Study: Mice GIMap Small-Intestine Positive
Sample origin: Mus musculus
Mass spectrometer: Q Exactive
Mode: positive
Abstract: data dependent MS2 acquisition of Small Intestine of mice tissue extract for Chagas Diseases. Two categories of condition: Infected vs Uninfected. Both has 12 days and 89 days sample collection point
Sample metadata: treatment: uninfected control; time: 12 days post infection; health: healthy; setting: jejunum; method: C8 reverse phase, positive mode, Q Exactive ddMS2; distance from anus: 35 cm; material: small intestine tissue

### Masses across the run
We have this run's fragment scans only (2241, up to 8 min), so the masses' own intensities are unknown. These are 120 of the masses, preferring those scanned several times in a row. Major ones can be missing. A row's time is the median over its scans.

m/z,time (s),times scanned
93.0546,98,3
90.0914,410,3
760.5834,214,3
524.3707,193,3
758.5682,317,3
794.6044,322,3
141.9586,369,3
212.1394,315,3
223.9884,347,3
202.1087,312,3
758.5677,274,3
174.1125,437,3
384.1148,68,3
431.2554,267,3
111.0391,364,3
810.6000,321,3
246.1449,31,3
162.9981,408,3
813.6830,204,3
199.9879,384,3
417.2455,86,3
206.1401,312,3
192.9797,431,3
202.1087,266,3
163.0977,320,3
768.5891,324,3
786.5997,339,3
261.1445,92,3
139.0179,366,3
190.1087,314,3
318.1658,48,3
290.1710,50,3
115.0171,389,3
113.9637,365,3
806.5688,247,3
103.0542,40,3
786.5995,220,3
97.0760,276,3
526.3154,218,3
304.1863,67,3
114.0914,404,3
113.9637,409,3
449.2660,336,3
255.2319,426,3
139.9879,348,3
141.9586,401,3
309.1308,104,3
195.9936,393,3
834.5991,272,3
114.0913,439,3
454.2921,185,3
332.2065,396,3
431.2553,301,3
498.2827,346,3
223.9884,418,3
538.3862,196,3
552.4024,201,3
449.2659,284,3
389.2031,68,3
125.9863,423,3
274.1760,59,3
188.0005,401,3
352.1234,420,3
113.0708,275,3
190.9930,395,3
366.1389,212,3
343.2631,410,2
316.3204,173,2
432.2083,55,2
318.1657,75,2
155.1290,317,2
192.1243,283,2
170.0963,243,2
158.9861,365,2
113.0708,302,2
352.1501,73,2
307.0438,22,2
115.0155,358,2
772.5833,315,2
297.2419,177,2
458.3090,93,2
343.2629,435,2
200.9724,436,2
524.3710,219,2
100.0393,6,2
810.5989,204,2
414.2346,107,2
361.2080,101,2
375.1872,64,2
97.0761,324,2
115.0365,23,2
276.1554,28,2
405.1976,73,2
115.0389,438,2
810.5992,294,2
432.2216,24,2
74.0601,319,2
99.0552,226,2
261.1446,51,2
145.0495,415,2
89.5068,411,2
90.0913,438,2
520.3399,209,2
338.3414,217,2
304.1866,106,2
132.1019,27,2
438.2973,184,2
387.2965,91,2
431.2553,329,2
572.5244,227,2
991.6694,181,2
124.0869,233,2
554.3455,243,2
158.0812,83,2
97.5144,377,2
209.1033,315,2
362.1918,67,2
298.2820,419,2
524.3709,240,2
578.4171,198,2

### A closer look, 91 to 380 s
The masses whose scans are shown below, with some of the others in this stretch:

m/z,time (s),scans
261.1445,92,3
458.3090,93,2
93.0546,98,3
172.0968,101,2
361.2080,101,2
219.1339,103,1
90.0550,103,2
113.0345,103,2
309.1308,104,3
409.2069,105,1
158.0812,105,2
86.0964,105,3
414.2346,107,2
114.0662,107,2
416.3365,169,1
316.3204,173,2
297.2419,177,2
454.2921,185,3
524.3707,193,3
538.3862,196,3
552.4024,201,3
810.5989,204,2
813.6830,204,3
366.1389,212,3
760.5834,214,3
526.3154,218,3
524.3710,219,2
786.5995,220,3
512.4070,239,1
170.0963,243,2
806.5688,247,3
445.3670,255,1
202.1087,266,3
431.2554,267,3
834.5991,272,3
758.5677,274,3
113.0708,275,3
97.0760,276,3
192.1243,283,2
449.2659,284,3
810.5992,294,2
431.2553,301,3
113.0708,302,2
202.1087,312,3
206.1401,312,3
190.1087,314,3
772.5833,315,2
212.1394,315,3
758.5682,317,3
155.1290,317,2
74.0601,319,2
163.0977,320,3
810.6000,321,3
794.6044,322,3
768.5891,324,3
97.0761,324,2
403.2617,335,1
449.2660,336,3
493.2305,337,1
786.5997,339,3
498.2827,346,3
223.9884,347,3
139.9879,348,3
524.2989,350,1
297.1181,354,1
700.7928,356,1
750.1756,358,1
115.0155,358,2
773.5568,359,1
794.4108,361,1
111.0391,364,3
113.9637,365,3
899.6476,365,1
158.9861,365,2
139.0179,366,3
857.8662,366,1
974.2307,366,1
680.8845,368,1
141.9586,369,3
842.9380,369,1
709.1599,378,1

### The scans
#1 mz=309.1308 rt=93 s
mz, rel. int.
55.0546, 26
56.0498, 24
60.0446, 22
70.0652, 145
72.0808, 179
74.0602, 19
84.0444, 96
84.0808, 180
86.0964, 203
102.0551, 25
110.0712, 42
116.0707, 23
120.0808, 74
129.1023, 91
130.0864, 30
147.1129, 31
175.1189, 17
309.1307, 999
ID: Formula candidates: C12H17N6O4+, score 0.40. By mass alone: 147.1129 C6H15N2O2+, 130.0864 C6H12NO2+, 129.1023 C6H13N2O+, 120.0808 C8H10N+, 116.0707 C5H10NO2+, 110.0712 C5H8N3+, 102.0551 C4H8NO2+, 86.0964 C5H12N+, 84.0808 C5H10N+, 84.0444 C4H6NO+, 74.0602 C3H8NO+, 72.0808 C4H10N+, 70.0652 C4H8N+, 60.0446 C2H6NO+, 56.0498 C3H6N+, 55.0546 C4H7+.

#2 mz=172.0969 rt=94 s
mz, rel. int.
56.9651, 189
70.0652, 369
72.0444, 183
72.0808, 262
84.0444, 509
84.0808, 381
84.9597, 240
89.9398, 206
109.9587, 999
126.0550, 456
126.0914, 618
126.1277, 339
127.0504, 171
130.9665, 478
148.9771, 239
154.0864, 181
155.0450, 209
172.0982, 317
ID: C8H14NO3+; most likely C8H13NO3 as [M+H]+. No structure assigned.
Fragment ions: 172.0982 = precursor; 154.0864 = C8H12NO2+; 126.0914 = C7H12NO+; 126.0550 = C6H8NO2+; 84.0808 = C5H10N+; 84.0444 = C4H6NO+; 72.0808 = C4H10N+; 72.0444 = C3H6NO+; 70.0652 = C4H8N+

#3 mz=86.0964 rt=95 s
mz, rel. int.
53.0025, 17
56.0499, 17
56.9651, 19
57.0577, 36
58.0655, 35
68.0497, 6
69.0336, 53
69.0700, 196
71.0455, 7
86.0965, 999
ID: C5H12N+; most likely C5H11N as [M+H]+. No structure assigned.
Structure candidates for C5H11N [M+H]+, most likely first: 5% pentan-2-imine, CCCC(C)=N; 5% Piperidine, C1CCNCC1; 90% none of these
Fragment ions: 86.0965 = precursor; 69.0700 = C5H9+; 58.0655 = C3H8N+; 56.0499 = C3H6N+

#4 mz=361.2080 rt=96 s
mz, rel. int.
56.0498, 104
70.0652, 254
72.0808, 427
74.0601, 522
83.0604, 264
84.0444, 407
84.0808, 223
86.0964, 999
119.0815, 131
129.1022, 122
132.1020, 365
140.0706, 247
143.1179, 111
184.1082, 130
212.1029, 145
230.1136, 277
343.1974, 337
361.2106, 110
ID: Tentatively Gln-Thr-Leu, CC(C)CC(NC(=O)C(NC(=O)C(N)CCC(N)=O)C(C)O)C(=O)O or a related isomer (C15H28N4O6, [M+H]+).
Structure candidates for C15H28N4O6 [M+H]+, most likely first: 30% Gln-Thr-Leu, CC(C)CC(NC(=O)C(NC(=O)C(N)CCC(N)=O)C(C)O)C(=O)O; 11% Gln-Thr-Ile, CCC(C)C(NC(=O)C(NC(=O)C(N)CCC(N)=O)C(C)O)C(=O)O; 59% none of these
Fragment ions: 361.2106 = precursor; 343.1974 = C15H27N4O5+; 230.1136 = C9H16N3O4+; 212.1029 = C9H14N3O3+; 184.1082 = C8H14N3O2+; 143.1179 = C7H15N2O+; 140.0706 = C7H10NO2+; 132.1020 = C6H14NO2+; 129.1022 = C6H13N2O+; 119.0815 = C4H11N2O2+; 86.0964 = C5H12N+; 84.0808 = C5H10N+; 84.0444 = C4H6NO+; 83.0604 = C4H7N2+; 74.0601 = C3H8NO+; 72.0808 = C4H10N+; 70.0652 = C4H8N+; 56.0498 = C3H6N+

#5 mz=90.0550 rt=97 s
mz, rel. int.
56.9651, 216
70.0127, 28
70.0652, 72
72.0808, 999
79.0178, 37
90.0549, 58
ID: The ion is C3H8NO2+. Some main peaks are unassigned, so the spectrum may be mixed.

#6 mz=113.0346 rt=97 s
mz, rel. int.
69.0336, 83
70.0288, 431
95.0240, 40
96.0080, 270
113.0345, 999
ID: Tentatively Uracil, O=c1cc[nH]c(=O)[nH]1 or a related isomer (C4H4N2O2, [M+H]+). Class: Diazines.
Structure candidates for C4H4N2O2 [M+H]+, most likely first: 40% Uracil, O=c1cc[nH]c(=O)[nH]1; 60% none of these
Fragment ions: 113.0345 = precursor; 96.0080 = C4H2NO2+; 95.0240 = C4H3N2O+; 70.0288 = C3H4NO+

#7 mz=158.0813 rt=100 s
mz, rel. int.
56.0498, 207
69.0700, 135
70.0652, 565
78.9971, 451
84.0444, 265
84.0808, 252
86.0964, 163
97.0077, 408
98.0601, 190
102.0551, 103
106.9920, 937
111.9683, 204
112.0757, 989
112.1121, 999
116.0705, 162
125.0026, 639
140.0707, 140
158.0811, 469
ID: The ion is C7H12NO3+.

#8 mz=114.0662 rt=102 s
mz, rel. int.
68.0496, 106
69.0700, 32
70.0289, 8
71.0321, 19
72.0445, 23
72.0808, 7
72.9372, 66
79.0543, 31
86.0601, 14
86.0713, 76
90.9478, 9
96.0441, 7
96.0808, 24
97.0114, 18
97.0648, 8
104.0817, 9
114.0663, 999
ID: The ion is C4H8N3O+.

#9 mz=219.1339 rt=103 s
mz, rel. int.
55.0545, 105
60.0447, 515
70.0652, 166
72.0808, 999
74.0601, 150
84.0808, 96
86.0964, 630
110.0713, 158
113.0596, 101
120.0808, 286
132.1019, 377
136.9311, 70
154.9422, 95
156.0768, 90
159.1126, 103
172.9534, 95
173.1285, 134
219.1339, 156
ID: C9H19N2O4+; most likely C9H18N2O4 as [M+H]+. No structure assigned.
Fragment ions: 219.1339 = precursor; 173.1285 = C8H17N2O2+; 159.1126 = C7H15N2O2+; 132.1019 = C6H14NO2+; 120.0808 = C8H10N+; 113.0596 = C6H9O2+; 86.0964 = C5H12N+; 84.0808 = C5H10N+; 74.0601 = C3H8NO+; 72.0808 = C4H10N+; 70.0652 = C4H8N+; 60.0447 = C2H6NO+; 55.0545 = C4H7+

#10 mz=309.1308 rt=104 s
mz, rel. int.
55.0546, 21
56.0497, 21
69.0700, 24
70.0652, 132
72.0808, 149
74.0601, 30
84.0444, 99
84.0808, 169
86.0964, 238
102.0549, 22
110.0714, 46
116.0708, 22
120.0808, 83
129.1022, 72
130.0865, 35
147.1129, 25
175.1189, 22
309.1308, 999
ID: Formula candidates: C12H17N6O4+, score 0.38. By mass alone: 147.1129 C6H15N2O2+, 130.0865 C6H12NO2+, 129.1022 C6H13N2O+, 120.0808 C8H10N+, 116.0708 C5H10NO2+, 110.0714 C5H8N3+, 102.0549 C4H8NO2+, 86.0964 C5H12N+, 84.0808 C5H10N+, 84.0444 C4H6NO+, 74.0601 C3H8NO+, 72.0808 C4H10N+, 70.0652 C4H8N+, 69.0700 C5H9+, 56.0497 C3H6N+, 55.0546 C4H7+.

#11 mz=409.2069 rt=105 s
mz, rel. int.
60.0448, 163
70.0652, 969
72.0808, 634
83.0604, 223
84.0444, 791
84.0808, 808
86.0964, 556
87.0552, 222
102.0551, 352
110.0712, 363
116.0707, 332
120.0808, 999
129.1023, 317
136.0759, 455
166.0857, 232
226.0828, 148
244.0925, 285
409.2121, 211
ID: By mass alone: 136.0759 C8H10NO+, 129.1023 C6H13N2O+, 120.0808 C8H10N+, 116.0707 C5H10NO2+, 110.0712 C5H8N3+, 102.0551 C4H8NO2+, 87.0552 C3H7N2O+, 86.0964 C5H12N+, 84.0808 C5H10N+, 84.0444 C4H6NO+, 83.0604 C4H7N2+, 72.0808 C4H10N+, 70.0652 C4H8N+, 60.0448 C2H6NO+.

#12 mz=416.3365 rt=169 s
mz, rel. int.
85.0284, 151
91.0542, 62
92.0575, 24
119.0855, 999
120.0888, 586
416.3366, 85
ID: The ion is C23H46NO5+. Class: Fatty Acyls. A better scan would help confirm this.
Fragment ions: 416.3366 = precursor; 119.0855 = C9H11+; 91.0542 = C7H7+; 85.0284 = C4H5O2+

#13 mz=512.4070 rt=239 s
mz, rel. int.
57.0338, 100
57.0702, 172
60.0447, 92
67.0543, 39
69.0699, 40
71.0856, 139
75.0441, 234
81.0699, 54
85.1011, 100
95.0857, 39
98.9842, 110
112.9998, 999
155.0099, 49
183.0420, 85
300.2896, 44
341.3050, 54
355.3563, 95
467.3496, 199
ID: Precursor loses C2H7N to 467.3496. By mass alone: 85.1011 C6H13+, 81.0699 C6H9+, 75.0441 C3H7O2+, 71.0856 C5H11+, 60.0447 C2H6NO+, 57.0702 C4H9+, 57.0338 C3H5O+.

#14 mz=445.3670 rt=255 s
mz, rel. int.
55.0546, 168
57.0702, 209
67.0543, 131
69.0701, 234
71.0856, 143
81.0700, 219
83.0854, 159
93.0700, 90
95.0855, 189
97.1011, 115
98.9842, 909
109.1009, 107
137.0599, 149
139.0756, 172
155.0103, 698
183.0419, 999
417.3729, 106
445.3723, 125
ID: The ion is C29H49O3+. A better scan would help confirm this. Some main peaks are unassigned, so the spectrum may be mixed.

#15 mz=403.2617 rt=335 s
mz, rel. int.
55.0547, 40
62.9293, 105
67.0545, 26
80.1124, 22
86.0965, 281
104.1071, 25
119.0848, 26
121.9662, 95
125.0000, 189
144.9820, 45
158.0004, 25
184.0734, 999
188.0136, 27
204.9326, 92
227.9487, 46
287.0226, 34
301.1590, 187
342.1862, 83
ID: Formula candidates: C20H39N2O4S+, score 0.23. By mass alone: 86.0965 C5H12N+.

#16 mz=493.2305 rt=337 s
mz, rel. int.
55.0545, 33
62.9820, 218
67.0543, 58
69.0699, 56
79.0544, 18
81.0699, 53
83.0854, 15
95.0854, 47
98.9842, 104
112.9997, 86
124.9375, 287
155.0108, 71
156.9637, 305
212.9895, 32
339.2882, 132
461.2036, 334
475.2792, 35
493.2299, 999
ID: Precursor loses CH4O to 461.2036. By mass alone: 95.0854 C7H11+, 81.0699 C6H9+, 79.0544 C6H7+, 69.0699 C5H9+, 67.0543 C5H7+, 55.0545 C4H7+.

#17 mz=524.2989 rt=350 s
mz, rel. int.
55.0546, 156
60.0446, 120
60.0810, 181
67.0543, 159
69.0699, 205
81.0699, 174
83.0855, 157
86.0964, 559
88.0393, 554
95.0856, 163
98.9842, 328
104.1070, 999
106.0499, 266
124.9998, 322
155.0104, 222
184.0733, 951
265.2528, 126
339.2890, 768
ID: Formula candidates: C24H47NO9P+, score 0.55. If right, neutral C24H46NO9P, [M+H]+. If C24H47NO9P+: peaks explained: 339.2890 C21H39O3+, 265.2528 C18H33O+, 184.0733 C5H15NO4P+, 155.0104 C3H8O5P+, 124.9998 C2H6O4P+, 106.0499 C3H8NO3+, 104.1070 C5H14NO+, 98.9842 H4O4P+, 95.0856 C7H11+, 88.0393 C3H6NO2+, 86.0964 C5H12N+, 83.0855 C6H11+, 81.0699 C6H9+, 69.0699 C5H9+, 67.0543 C5H7+, 60.0810 C3H10N+, 60.0446 C2H6NO+, 55.0546 C4H7+.

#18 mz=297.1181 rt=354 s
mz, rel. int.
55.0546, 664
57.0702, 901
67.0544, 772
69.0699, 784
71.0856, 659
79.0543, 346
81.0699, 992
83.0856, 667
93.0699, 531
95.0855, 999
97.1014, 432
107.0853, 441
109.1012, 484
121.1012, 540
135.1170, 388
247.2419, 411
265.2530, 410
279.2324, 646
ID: By mass alone: 97.1014 C7H13+, 95.0855 C7H11+, 93.0699 C7H9+, 83.0856 C6H11+, 81.0699 C6H9+, 79.0543 C6H7+, 71.0856 C5H11+, 69.0699 C5H9+, 67.0544 C5H7+, 57.0702 C4H9+, 55.0546 C4H7+.

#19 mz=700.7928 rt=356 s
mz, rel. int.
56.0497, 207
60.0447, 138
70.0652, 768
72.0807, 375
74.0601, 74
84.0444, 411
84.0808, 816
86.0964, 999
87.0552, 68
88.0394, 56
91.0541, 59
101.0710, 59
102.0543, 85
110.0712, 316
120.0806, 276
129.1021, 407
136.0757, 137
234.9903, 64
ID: By mass alone: 136.0757 C8H10NO+, 129.1021 C6H13N2O+, 120.0806 C8H10N+, 110.0712 C5H8N3+, 102.0543 C4H8NO2+, 101.0710 C4H9N2O+, 91.0541 C7H7+, 88.0394 C3H6NO2+, 87.0552 C3H7N2O+, 86.0964 C5H12N+, 84.0808 C5H10N+, 84.0444 C4H6NO+, 74.0601 C3H8NO+, 72.0807 C4H10N+, 70.0652 C4H8N+, 60.0447 C2H6NO+, 56.0497 C3H6N+.

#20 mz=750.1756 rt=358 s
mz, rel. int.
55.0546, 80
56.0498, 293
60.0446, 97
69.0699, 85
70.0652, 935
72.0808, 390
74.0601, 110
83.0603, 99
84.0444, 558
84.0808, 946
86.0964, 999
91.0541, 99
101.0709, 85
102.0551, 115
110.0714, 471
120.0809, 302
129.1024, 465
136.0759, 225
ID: By mass alone: 136.0759 C8H10NO+, 129.1024 C6H13N2O+, 120.0809 C8H10N+, 110.0714 C5H8N3+, 102.0551 C4H8NO2+, 101.0709 C4H9N2O+, 91.0541 C7H7+, 86.0964 C5H12N+, 84.0808 C5H10N+, 84.0444 C4H6NO+, 83.0603 C4H7N2+, 74.0601 C3H8NO+, 72.0808 C4H10N+, 70.0652 C4H8N+, 69.0699 C5H9+, 60.0446 C2H6NO+, 56.0498 C3H6N+, 55.0546 C4H7+.

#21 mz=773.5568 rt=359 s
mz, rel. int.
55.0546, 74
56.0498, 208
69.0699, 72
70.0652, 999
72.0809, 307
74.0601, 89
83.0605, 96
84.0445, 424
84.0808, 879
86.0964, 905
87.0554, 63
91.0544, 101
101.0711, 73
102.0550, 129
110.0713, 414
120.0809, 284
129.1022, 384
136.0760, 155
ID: By mass alone: 136.0760 C8H10NO+, 129.1022 C6H13N2O+, 120.0809 C8H10N+, 110.0713 C5H8N3+, 102.0550 C4H8NO2+, 101.0711 C4H9N2O+, 91.0544 C7H7+, 87.0554 C3H7N2O+, 86.0964 C5H12N+, 84.0808 C5H10N+, 84.0445 C4H6NO+, 83.0605 C4H7N2+, 74.0601 C3H8NO+, 72.0809 C4H10N+, 70.0652 C4H8N+, 69.0699 C5H9+, 56.0498 C3H6N+, 55.0546 C4H7+.

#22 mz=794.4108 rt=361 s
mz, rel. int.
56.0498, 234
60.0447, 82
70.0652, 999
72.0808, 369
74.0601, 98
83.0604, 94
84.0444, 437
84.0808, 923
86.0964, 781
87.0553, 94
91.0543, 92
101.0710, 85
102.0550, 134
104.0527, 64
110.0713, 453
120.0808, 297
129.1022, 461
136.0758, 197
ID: By mass alone: 136.0758 C8H10NO+, 129.1022 C6H13N2O+, 120.0808 C8H10N+, 110.0713 C5H8N3+, 102.0550 C4H8NO2+, 101.0710 C4H9N2O+, 91.0543 C7H7+, 87.0553 C3H7N2O+, 86.0964 C5H12N+, 84.0808 C5H10N+, 84.0444 C4H6NO+, 83.0604 C4H7N2+, 74.0601 C3H8NO+, 72.0808 C4H10N+, 70.0652 C4H8N+, 60.0447 C2H6NO+, 56.0498 C3H6N+.

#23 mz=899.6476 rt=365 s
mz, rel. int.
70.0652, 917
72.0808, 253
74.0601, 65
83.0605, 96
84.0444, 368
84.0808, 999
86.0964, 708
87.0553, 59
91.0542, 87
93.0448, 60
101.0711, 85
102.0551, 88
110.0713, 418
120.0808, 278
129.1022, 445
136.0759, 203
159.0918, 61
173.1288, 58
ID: By mass alone: 173.1288 C8H17N2O2+, 159.0918 C10H11N2+, 136.0759 C8H10NO+, 129.1022 C6H13N2O+, 120.0808 C8H10N+, 110.0713 C5H8N3+, 102.0551 C4H8NO2+, 101.0711 C4H9N2O+, 93.0448 C5H5N2+, 91.0542 C7H7+, 87.0553 C3H7N2O+, 86.0964 C5H12N+, 84.0808 C5H10N+, 84.0444 C4H6NO+, 83.0605 C4H7N2+, 74.0601 C3H8NO+, 72.0808 C4H10N+, 70.0652 C4H8N+.

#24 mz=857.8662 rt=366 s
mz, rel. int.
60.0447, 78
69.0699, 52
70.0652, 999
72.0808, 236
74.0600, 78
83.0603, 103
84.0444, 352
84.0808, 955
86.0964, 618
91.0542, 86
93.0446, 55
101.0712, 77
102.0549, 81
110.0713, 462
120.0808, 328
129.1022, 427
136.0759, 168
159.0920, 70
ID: By mass alone: 159.0920 C10H11N2+, 136.0759 C8H10NO+, 129.1022 C6H13N2O+, 120.0808 C8H10N+, 110.0713 C5H8N3+, 102.0549 C4H8NO2+, 101.0712 C4H9N2O+, 93.0446 C5H5N2+, 91.0542 C7H7+, 86.0964 C5H12N+, 84.0808 C5H10N+, 84.0444 C4H6NO+, 83.0603 C4H7N2+, 74.0600 C3H8NO+, 72.0808 C4H10N+, 70.0652 C4H8N+, 69.0699 C5H9+, 60.0447 C2H6NO+.

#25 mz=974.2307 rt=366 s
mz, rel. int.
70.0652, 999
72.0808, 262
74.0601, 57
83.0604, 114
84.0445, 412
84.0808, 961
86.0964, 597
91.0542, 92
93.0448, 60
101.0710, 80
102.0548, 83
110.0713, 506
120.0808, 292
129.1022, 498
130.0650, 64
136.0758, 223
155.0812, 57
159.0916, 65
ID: By mass alone: 159.0916 C10H11N2+, 155.0812 C7H11N2O2+, 136.0758 C8H10NO+, 130.0650 C9H8N+, 129.1022 C6H13N2O+, 120.0808 C8H10N+, 110.0713 C5H8N3+, 102.0548 C4H8NO2+, 101.0710 C4H9N2O+, 93.0448 C5H5N2+, 91.0542 C7H7+, 86.0964 C5H12N+, 84.0808 C5H10N+, 84.0445 C4H6NO+, 83.0604 C4H7N2+, 74.0601 C3H8NO+, 72.0808 C4H10N+, 70.0652 C4H8N+.

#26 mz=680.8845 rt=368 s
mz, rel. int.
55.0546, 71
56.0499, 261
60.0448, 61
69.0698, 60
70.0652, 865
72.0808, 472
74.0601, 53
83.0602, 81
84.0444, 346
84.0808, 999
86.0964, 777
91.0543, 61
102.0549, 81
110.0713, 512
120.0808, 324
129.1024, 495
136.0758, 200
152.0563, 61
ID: By mass alone: 136.0758 C8H10NO+, 129.1024 C6H13N2O+, 120.0808 C8H10N+, 110.0713 C5H8N3+, 102.0549 C4H8NO2+, 91.0543 C7H7+, 86.0964 C5H12N+, 84.0808 C5H10N+, 84.0444 C4H6NO+, 83.0602 C4H7N2+, 74.0601 C3H8NO+, 72.0808 C4H10N+, 70.0652 C4H8N+, 69.0698 C5H9+, 60.0448 C2H6NO+, 56.0499 C3H6N+, 55.0546 C4H7+.

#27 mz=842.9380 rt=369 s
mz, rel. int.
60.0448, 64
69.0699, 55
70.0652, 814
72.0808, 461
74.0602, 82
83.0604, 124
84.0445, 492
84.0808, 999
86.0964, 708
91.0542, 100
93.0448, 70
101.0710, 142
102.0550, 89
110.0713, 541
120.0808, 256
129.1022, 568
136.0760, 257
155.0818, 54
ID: By mass alone: 155.0818 C7H11N2O2+, 136.0760 C8H10NO+, 129.1022 C6H13N2O+, 120.0808 C8H10N+, 110.0713 C5H8N3+, 102.0550 C4H8NO2+, 101.0710 C4H9N2O+, 93.0448 C5H5N2+, 91.0542 C7H7+, 86.0964 C5H12N+, 84.0808 C5H10N+, 84.0445 C4H6NO+, 83.0604 C4H7N2+, 74.0602 C3H8NO+, 72.0808 C4H10N+, 70.0652 C4H8N+, 69.0699 C5H9+, 60.0448 C2H6NO+.

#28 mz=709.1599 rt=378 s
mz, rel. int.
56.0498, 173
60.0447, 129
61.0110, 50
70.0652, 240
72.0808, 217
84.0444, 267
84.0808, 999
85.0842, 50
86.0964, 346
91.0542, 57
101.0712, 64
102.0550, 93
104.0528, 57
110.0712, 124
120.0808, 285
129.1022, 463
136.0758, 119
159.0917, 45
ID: By mass alone: 136.0758 C8H10NO+, 129.1022 C6H13N2O+, 120.0808 C8H10N+, 110.0712 C5H8N3+, 102.0550 C4H8NO2+, 101.0712 C4H9N2O+, 91.0542 C7H7+, 86.0964 C5H12N+, 84.0808 C5H10N+, 84.0444 C4H6NO+, 72.0808 C4H10N+, 70.0652 C4H8N+, 60.0447 C2H6NO+, 56.0498 C3H6N+.

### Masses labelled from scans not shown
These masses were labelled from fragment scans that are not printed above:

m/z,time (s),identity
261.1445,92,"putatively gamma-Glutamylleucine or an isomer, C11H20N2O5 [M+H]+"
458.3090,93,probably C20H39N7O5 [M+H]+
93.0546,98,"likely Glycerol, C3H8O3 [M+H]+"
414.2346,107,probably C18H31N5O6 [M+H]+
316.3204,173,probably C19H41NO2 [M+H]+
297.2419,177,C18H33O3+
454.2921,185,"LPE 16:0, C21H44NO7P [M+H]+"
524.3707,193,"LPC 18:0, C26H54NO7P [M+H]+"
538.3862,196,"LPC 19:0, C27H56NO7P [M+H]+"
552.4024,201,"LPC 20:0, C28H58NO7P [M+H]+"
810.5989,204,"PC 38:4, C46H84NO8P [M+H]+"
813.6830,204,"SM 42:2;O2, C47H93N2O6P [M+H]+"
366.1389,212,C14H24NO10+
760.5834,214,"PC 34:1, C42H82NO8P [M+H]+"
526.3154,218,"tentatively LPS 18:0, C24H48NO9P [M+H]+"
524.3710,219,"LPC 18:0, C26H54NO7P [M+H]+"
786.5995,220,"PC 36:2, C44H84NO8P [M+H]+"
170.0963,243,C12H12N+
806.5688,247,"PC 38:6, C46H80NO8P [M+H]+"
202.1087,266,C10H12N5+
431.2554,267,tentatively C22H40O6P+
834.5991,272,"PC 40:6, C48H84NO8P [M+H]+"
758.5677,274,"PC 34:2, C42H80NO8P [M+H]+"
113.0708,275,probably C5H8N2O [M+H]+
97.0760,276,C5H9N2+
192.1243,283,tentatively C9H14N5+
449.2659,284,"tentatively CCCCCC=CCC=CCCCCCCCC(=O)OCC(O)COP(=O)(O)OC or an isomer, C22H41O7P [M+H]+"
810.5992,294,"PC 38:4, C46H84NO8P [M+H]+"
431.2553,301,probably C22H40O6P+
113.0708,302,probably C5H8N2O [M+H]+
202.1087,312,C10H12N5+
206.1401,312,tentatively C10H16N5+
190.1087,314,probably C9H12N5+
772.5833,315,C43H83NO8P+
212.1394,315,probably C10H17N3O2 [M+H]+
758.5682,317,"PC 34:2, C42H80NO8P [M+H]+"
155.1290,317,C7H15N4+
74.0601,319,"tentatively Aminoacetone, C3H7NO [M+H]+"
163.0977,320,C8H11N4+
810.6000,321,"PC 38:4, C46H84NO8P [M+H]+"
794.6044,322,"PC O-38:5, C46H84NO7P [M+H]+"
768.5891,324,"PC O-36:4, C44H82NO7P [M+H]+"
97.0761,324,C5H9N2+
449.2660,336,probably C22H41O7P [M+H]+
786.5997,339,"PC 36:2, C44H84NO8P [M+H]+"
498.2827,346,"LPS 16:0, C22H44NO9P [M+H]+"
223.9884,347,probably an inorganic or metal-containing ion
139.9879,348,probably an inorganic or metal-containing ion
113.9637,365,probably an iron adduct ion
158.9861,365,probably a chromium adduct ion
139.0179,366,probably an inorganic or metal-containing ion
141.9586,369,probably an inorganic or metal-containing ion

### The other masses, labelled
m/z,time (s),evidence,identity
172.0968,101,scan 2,probably C8H13NO3 [M+H]+
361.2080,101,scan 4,"tentatively Gln-Thr-Leu or an isomer, C15H28N4O6 [M+H]+"
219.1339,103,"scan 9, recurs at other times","probably C9H18N2O4 [M+H]+ (perhaps background, or a peak's tail)"
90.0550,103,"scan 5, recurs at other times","probably C3H8NO2+ (the spectrum may be mixed) (perhaps background, or a peak's tail)"
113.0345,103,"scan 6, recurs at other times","tentatively Uracil or an isomer, C4H4N2O2 [M+H]+ (perhaps background, or a peak's tail)"
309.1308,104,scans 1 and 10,not assigned
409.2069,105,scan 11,not assigned
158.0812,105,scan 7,probably C7H12NO3+
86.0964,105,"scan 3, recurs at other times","probably C5H11N [M+H]+ (perhaps background, or a peak's tail)"
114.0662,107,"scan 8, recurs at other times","probably C4H8N3O+ (perhaps background, or a peak's tail)"
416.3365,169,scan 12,probably C23H46NO5+
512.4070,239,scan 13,not assigned
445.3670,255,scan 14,probably C29H49O3+ (the spectrum may be mixed)
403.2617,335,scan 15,not assigned
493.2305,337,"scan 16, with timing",probably [M+2Na-H]+ of the molecule that gives 449.2660 (C22H41O7P)
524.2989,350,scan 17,not assigned
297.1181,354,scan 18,not assigned
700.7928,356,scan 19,not assigned
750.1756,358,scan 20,not assigned
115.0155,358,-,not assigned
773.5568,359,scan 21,not assigned
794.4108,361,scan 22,not assigned
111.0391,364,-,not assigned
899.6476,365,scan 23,not assigned
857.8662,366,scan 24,not assigned
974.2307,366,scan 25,not assigned
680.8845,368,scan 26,not assigned
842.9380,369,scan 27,not assigned
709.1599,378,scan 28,not assigned

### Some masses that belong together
- At 336 s, 2 masses probably come from one molecule, C22H41O7P: 449.2660 [M+H]+ and 493.2305 [M+2Na-H]+.